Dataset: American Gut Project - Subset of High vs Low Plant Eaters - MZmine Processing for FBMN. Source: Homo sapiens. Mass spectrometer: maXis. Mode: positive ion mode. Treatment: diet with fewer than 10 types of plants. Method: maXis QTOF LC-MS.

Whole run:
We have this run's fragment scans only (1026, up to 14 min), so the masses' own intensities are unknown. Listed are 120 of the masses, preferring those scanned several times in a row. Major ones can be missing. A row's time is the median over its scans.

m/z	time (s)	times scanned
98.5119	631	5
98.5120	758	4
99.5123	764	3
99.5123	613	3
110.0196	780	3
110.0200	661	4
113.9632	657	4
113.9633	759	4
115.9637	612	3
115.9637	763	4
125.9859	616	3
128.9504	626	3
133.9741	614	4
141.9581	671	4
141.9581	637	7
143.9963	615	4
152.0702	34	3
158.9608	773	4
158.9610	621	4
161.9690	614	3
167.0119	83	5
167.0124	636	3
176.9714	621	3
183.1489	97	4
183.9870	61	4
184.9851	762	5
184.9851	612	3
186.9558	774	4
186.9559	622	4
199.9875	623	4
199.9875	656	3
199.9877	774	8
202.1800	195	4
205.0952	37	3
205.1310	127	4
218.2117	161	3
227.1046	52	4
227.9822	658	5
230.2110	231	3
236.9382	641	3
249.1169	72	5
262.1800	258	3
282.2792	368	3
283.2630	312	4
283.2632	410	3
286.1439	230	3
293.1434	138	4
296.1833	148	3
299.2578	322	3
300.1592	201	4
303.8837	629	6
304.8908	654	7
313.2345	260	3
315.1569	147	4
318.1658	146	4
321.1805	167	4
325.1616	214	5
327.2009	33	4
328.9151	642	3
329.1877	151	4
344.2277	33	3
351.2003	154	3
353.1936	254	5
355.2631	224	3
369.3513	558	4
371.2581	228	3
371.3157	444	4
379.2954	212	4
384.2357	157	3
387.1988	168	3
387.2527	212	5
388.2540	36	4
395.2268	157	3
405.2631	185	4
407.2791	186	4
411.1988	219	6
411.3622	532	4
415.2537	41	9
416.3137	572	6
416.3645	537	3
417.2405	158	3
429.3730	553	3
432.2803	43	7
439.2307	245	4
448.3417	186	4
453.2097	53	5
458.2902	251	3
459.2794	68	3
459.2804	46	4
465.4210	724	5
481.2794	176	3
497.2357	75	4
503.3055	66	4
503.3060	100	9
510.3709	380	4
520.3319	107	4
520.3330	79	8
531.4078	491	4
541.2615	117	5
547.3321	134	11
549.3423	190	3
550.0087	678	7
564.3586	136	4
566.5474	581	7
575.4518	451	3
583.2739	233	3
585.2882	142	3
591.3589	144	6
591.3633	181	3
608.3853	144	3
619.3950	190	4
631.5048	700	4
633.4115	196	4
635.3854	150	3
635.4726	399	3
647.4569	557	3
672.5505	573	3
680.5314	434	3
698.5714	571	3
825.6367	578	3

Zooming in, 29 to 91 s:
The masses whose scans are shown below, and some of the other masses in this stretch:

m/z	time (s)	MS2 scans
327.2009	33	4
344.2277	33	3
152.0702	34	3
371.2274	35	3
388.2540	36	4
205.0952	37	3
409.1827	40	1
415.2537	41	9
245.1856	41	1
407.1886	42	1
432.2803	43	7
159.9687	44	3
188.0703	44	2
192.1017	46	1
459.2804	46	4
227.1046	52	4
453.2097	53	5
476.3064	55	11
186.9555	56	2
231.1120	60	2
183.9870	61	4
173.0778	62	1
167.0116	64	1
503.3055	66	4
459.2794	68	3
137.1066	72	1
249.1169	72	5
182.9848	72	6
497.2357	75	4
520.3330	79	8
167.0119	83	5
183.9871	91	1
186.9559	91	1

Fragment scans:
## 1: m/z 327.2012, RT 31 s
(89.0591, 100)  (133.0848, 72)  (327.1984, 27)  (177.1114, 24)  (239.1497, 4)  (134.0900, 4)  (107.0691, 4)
heptaethylene glycol, OCCOCCOCCOCCOCCOCCOCCO or a close isomer (C14H30O8, [M+H]+). Confidence 0.97. Likely class: Organooxygen compounds.
Peaks: 89.0591 C4H9O2+ | 107.0691 C4H11O3+ | 133.0848 C6H13O3+ loss of C8H18O5 | 177.1114 C8H17O4+ loss of C6H14O4 | 327.1984 C14H31O8+ (precursor)
Structure candidates for C14H30O8 [M+H]+, most likely first: heptaethylene glycol, OCCOCCOCCOCCOCCOCCOCCO: 49% | something else: 51%

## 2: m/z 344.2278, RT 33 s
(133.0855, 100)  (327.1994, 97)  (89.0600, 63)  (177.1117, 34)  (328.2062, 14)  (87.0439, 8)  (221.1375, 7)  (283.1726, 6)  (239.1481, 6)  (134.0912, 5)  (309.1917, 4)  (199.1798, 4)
Comes out with scan 1, and the two masses fit one molecule, C14H30O8, as [M+H]+ there and [M+NH4]+ here. heptaethylene glycol, OCCOCCOCCOCCOCCOCCOCCO or a close isomer (C14H30O8, [M+NH4]+). Confidence 0.95. Likely class: Organooxygen compounds.
Peaks: 87.0439 C4H7O2+ | 89.0600 C4H9O2+ | 133.0855 C6H13O3+ | 177.1117 C8H17O4+ | 239.1481 C10H23O6+ loss of C4H11NO2 | 327.1994 C14H31O8+ loss of NH3
Structure candidates for C14H30O8 [M+NH4]+, most likely first: heptaethylene glycol, OCCOCCOCCOCCOCCOCCOCCO: 47% | something else: 53%

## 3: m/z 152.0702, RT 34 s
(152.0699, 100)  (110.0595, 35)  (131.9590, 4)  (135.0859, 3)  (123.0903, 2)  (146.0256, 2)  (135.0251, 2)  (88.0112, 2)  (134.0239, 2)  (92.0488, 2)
Ion C8H10NO2+, likely [M+H]+ of C8H9NO2; structure open. Confidence 0.99.
Peaks: 92.0488 C6H6N+ loss of C2H4O2 | 110.0595 C6H8NO+ loss of C2H2O | 152.0699 C8H10NO2+ (precursor)
Structure candidates for C8H9NO2 [M+H]+, most likely first: 3-Acetamidophenol, CC(=O)Nc1cccc(O)c1: 18% | Acetaminophen, CC(=O)Nc1ccc(O)cc1: 6% | something else: 76%

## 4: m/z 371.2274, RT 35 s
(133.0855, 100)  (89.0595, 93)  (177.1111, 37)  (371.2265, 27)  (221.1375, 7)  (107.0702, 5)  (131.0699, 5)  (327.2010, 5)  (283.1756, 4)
Composition C16H35O9+; not identified further. Confidence 0.99. Likely class: Organooxygen compounds.
Peaks: 89.0595 C4H9O2+ | 107.0702 C4H11O3+ | 131.0699 C6H11O3+ | 133.0855 C6H13O3+ | 177.1111 C8H17O4+ loss of C8H18O5 | 221.1375 C10H21O5+ loss of C6H14O4 | 327.2010 C14H31O8+ loss of C2H4O | 371.2265 C16H35O9+ (precursor)

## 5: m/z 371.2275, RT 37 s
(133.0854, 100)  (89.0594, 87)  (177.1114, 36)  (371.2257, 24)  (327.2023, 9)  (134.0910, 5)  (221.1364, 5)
Octaethylene glycol, OCCOCCOCCOCCOCCOCCOCCOCCO; C16H34O9, [M+H]+. No standard was run. Confidence 0.92. Likely class: Organooxygen compounds.
Peaks: 89.0594 C4H9O2+ from *CCOCCO | 133.0854 C6H13O3+ from *CCOCCOCCO | 177.1114 C8H17O4+ from *CCOCCOCCOCCO | 371.2257 C16H35O9+ (precursor)
Structure candidates for C16H34O9 [M+H]+, most likely first: Octaethylene glycol, OCCOCCOCCOCCOCCOCCOCCOCCO: 92% | something else: 8%

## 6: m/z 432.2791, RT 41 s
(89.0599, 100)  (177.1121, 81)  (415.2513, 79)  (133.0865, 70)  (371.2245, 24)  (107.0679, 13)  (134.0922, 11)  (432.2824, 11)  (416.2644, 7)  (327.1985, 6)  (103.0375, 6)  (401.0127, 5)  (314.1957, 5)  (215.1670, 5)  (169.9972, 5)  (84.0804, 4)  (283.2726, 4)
Tentative composition C18H42NO10+. This scan alone may not settle the call. Confidence 0.81.
Peaks: 84.0804 C5H10N+ | 89.0599 C4H9O2+ | 133.0865 C6H13O3+ | 177.1121 C8H17O4+ | 314.1957 C16H28NO5+ | 415.2513 C18H39O10+ loss of NH3

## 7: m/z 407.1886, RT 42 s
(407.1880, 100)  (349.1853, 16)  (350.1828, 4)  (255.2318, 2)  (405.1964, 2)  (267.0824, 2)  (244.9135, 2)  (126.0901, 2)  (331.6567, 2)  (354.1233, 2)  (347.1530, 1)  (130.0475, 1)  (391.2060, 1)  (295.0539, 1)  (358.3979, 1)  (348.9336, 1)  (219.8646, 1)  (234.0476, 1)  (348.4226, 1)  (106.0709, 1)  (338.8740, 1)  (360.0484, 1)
Tentative composition C16H32NaO10+. This scan alone may not settle the call. Confidence 0.82.
Peaks: 349.1853 C16H29O8+ | 407.1880 C16H32NaO10+ (precursor)

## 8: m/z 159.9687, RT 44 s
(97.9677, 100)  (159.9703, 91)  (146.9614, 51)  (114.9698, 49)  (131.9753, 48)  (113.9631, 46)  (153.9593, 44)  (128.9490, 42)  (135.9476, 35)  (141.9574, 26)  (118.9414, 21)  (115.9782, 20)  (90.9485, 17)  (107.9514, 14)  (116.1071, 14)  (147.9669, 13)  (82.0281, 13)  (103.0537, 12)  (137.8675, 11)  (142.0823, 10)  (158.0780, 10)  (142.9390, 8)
Reads as inorganic or metal-containing ion. Confidence 0.80.

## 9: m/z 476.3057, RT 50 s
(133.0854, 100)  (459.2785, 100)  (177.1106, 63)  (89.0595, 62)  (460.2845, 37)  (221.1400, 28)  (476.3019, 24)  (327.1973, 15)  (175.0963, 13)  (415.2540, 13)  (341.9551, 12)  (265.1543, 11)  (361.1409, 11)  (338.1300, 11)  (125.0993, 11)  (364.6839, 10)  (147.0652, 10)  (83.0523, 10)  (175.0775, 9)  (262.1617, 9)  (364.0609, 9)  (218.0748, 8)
Composition C20H46NO11+; not identified further. Confidence 0.98. Likely class: Organooxygen compounds.
Peaks: 89.0595 C4H9O2+ | 133.0854 C6H13O3+ | 147.0652 C6H11O4+ | 175.0963 C8H15O4+ | 221.1400 C13H19NO2+• | 415.2540 C18H39O10+ loss of C2H7NO | 459.2785 C20H43O11+ loss of NH3 | 476.3019 C20H46NO11+ (precursor)

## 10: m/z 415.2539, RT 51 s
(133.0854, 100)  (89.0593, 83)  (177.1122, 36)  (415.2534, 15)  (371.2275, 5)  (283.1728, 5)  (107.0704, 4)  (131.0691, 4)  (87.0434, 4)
[M+H]+, C18H38O10, OCCOCCOCCOCCOCCOCCOCCOCCOCCO, Nonaethylene glycol [level 2]. Compound class: Organic oxygen compounds / Organooxygen compounds.
Peaks: 87.0434 C4H7O2+ | 89.0593 C4H9O2+ from *CCOCCO | 107.0704 C4H11O3+ from *OCCOCCO | 131.0691 C6H11O3+ | 133.0854 C6H13O3+ from *CCOCCOCCO | 177.1122 C8H17O4+ from *CCOCCOCCOCCO | 371.2275 C16H35O9+ loss of C2H4O | 415.2534 C18H39O10+ (precursor)

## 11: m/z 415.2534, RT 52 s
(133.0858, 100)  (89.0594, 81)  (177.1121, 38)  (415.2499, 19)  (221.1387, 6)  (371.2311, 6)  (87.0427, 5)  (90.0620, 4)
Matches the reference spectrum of Nonaethylene glycol. Formula C18H38O10, ion [M+H]+, structure OCCOCCOCCOCCOCCOCCOCCOCCOCCO. Belongs to Organic oxygen compounds > Organooxygen compounds.
Peaks: 89.0594 C4H9O2+ from *CCOCCO | 133.0858 C6H13O3+ from *CCOCCOCCO | 177.1121 C8H17O4+ from *CCOCCOCCOCCO | 221.1387 C10H21O5+ from *CCOCCOCCOCCOCCO | 415.2499 C18H39O10+ (precursor)

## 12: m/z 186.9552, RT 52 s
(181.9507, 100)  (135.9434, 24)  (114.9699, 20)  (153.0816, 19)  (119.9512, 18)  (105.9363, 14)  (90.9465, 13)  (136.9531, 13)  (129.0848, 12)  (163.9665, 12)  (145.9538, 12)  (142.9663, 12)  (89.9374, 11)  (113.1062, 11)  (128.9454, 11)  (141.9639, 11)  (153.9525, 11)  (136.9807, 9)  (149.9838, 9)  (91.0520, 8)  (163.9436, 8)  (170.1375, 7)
Reads as inorganic or metal-containing ion. Confidence 0.65.

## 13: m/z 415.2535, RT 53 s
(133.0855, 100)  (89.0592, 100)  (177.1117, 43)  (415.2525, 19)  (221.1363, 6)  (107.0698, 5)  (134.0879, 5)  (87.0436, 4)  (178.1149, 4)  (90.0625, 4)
Neutral formula C18H38O10 ([M+H]+); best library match Nonaethylene glycol, SMILES OCCOCCOCCOCCOCCOCCOCCOCCOCCO. Belongs to Organooxygen compounds.
Peaks: 87.0436 C4H7O2+ | 89.0592 C4H9O2+ from *CCOCCO | 107.0698 C4H11O3+ from *OCCOCCO | 133.0855 C6H13O3+ from *CCOCCOCCO | 177.1117 C8H17O4+ from *CCOCCOCCOCCO | 415.2525 C18H39O10+ (precursor)

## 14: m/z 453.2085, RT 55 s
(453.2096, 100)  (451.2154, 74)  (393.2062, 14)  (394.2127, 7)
Tentative composition C18H38KO10+. This ion alone may not settle the call.

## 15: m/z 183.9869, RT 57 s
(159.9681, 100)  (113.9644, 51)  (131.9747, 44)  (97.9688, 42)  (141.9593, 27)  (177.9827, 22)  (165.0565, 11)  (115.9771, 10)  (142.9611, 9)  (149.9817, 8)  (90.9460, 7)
Reads as inorganic or metal-containing ion. Confidence 0.80.

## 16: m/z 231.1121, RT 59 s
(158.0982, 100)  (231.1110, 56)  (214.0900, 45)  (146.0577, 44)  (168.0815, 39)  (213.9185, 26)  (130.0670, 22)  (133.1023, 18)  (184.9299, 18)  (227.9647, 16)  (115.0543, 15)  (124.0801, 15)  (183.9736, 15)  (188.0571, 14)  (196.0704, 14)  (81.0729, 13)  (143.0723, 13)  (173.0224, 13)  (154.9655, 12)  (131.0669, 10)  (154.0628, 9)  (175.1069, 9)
Ion C13H15N2O2+, likely [M+H]+ of C13H14N2O2; structure open. Much of the strong signal is not assigned to this ion.

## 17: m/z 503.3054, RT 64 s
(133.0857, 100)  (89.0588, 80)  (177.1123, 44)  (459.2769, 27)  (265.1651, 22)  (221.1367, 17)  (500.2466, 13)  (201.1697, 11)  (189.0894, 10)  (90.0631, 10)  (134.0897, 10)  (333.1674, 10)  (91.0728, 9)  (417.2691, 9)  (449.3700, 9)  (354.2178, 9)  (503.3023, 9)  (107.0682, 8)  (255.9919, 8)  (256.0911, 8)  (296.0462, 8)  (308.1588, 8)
Likely undecaethylene glycol, OCCOCCOCCOCCOCCOCCOCCOCCOCCOCCOCCO (C22H46O12, [M+H]+). Confidence 0.85. Likely class: Organooxygen compounds.
Peaks: 89.0588 C4H9O2+ from *CCOCCO | 133.0857 C6H13O3+ from *CCOCCOCCO | 177.1123 C8H17O4+ from *CCOCCOCCOCCO | 503.3023 C22H47O12+ (precursor)
Structure candidates for C22H46O12 [M+H]+, most likely first: undecaethylene glycol, OCCOCCOCCOCCOCCOCCOCCOCCOCCOCCOCCO: 85% | something else: 15%

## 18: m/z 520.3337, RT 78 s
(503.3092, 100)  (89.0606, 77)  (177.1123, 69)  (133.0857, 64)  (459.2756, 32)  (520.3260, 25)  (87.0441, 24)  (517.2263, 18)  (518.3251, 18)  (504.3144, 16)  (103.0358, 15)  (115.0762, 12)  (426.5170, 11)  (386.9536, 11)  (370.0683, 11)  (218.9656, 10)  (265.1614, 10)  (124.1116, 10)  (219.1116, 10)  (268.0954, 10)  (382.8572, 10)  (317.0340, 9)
Tentative composition C22H50NO12+.

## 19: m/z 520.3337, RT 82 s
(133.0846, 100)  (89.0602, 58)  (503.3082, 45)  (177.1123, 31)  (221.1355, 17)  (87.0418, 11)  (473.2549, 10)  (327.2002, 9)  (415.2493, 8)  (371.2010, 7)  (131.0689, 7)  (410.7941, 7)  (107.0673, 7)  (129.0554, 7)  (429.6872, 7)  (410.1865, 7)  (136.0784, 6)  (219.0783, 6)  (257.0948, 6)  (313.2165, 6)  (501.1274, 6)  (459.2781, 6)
Likely undecaethylene glycol, OCCOCCOCCOCCOCCOCCOCCOCCOCCOCCOCCO (C22H46O12, [M+NH4]+). This scan alone may not settle the call. Confidence 0.79.
Peaks: 89.0602 C4H9O2+ from *CCOCCO | 131.0689 C6H11O3+ | 133.0846 C6H13O3+ from *CCOCCOCCO | 177.1123 C8H17O4+ from *CCOCCOCCOCCO | 327.2002 C14H31O8+ from *OCCOCCOCCOCCOCCOCCOCCO | 459.2781 C20H43O11+ from *OCCOCCOCCOCCOCCOCCOCCOCCOCCOCCO
Structure candidates for C22H46O12 [M+NH4]+, most likely first: undecaethylene glycol, OCCOCCOCCOCCOCCOCCOCCOCCOCCOCCOCCO: 79% | something else: 21%

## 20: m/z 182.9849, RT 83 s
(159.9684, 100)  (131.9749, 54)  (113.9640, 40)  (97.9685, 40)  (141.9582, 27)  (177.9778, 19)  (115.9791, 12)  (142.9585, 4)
Reads as inorganic or metal-containing ion. Confidence 0.80.

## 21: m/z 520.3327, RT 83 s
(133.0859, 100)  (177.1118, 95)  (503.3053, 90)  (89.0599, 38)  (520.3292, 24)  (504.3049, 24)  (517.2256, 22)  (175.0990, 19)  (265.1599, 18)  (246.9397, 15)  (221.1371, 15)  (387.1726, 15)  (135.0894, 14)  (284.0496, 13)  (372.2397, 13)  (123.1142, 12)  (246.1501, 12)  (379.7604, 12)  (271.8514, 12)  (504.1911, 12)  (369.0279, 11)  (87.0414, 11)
Likely undecaethylene glycol, OCCOCCOCCOCCOCCOCCOCCOCCOCCOCCOCCO (C22H46O12, [M+NH4]+). Confidence 0.85. Likely class: Organooxygen compounds.
Peaks: 89.0599 C4H9O2+ from *CCOCCO | 133.0859 C6H13O3+ from *CCOCCOCCO | 175.0990 C11H13NO+• | 177.1118 C8H17O4+ from *CCOCCOCCOCCO | 221.1371 C10H21O5+ from *CCOCCOCCOCCOCCO | 503.3053 C22H47O12+ loss of NH3 | 520.3292 C22H50NO12+ (precursor)
Structure candidates for C22H46O12 [M+NH4]+, most likely first: undecaethylene glycol, OCCOCCOCCOCCOCCOCCOCCOCCOCCOCCOCCO: 85% | something else: 15%

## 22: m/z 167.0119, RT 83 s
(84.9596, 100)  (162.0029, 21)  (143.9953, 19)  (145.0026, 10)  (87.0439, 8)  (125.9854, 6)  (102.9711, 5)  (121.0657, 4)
Reads as inorganic or metal-containing ion. Confidence 0.80.

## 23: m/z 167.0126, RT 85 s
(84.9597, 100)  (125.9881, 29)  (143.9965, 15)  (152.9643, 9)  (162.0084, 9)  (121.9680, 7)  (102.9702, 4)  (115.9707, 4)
Reads as inorganic or metal-containing ion. Confidence 0.80.

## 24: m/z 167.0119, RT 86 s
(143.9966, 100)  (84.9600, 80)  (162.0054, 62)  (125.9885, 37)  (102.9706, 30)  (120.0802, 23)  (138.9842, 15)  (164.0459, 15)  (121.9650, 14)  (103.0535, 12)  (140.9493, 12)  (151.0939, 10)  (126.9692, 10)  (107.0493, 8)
Reads as calcium adduct ion (CaC5H7N2O2+). Confidence 0.86.

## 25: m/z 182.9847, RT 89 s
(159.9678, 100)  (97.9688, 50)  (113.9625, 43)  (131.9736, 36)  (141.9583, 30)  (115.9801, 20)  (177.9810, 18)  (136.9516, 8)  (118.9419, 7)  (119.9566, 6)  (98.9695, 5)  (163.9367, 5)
Reads as inorganic or metal-containing ion. Confidence 0.80.

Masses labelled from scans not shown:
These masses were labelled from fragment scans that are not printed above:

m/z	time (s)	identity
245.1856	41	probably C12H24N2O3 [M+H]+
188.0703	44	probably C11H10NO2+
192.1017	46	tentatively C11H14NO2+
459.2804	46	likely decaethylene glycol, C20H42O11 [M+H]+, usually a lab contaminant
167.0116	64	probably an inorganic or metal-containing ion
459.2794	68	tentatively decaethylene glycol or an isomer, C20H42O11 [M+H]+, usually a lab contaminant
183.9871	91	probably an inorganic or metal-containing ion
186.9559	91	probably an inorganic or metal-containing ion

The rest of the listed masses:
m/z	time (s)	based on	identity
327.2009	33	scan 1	heptaethylene glycol or an isomer, C14H30O8 [M+H]+, usually a lab contaminant
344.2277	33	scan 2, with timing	probably [M+NH4]+ of the molecule that gives 327.2009 (heptaethylene glycol or an isomer), usually a lab contaminant
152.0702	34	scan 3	probably C8H9NO2 [M+H]+
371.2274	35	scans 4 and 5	Octaethylene glycol, C16H34O9 [M+H]+, usually a lab contaminant
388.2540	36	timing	probably [M+NH4]+ of the molecule that gives 371.2274 (Octaethylene glycol), usually a lab contaminant
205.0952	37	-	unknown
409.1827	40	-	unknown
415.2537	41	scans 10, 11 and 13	putatively Nonaethylene glycol, C18H38O10 [M+H]+, usually a lab contaminant
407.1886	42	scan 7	tentatively C16H32NaO10+
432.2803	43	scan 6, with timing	probably [M+NH4]+ of the molecule that gives 415.2537 (putatively Nonaethylene glycol), usually a lab contaminant
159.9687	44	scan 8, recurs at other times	probably an inorganic or metal-containing ion (perhaps background, or a peak's tail)
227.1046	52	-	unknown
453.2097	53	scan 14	tentatively C18H38KO10+
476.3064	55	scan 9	C20H46NO11+
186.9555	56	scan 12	probably an inorganic or metal-containing ion
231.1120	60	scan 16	probably C13H14N2O2 [M+H]+ (the spectrum may be mixed)
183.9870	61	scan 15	probably an inorganic or metal-containing ion
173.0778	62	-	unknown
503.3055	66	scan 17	likely undecaethylene glycol, C22H46O12 [M+H]+, usually a lab contaminant
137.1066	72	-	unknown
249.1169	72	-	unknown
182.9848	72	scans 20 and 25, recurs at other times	probably an inorganic or metal-containing ion (perhaps background, or a peak's tail)
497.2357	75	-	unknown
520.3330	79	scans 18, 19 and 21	likely undecaethylene glycol, C22H46O12 [M+NH4]+, usually a lab contaminant
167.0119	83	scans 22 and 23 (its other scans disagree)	probably an inorganic or metal-containing ion

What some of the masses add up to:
- At 33 s, 2 masses probably come from one molecule, heptaethylene glycol or an isomer (C14H30O8), usually a lab contaminant: 327.2009 [M+H]+ and 344.2277 [M+NH4]+.
- At 35 s, 2 masses probably come from one molecule, Octaethylene glycol (C16H34O9), usually a lab contaminant: 371.2274 [M+H]+ and 388.2540 [M+NH4]+.
- At 41 s, 2 masses probably come from one molecule, putatively Nonaethylene glycol (C18H38O10), usually a lab contaminant: 415.2537 [M+H]+ and 432.2803 [M+NH4]+.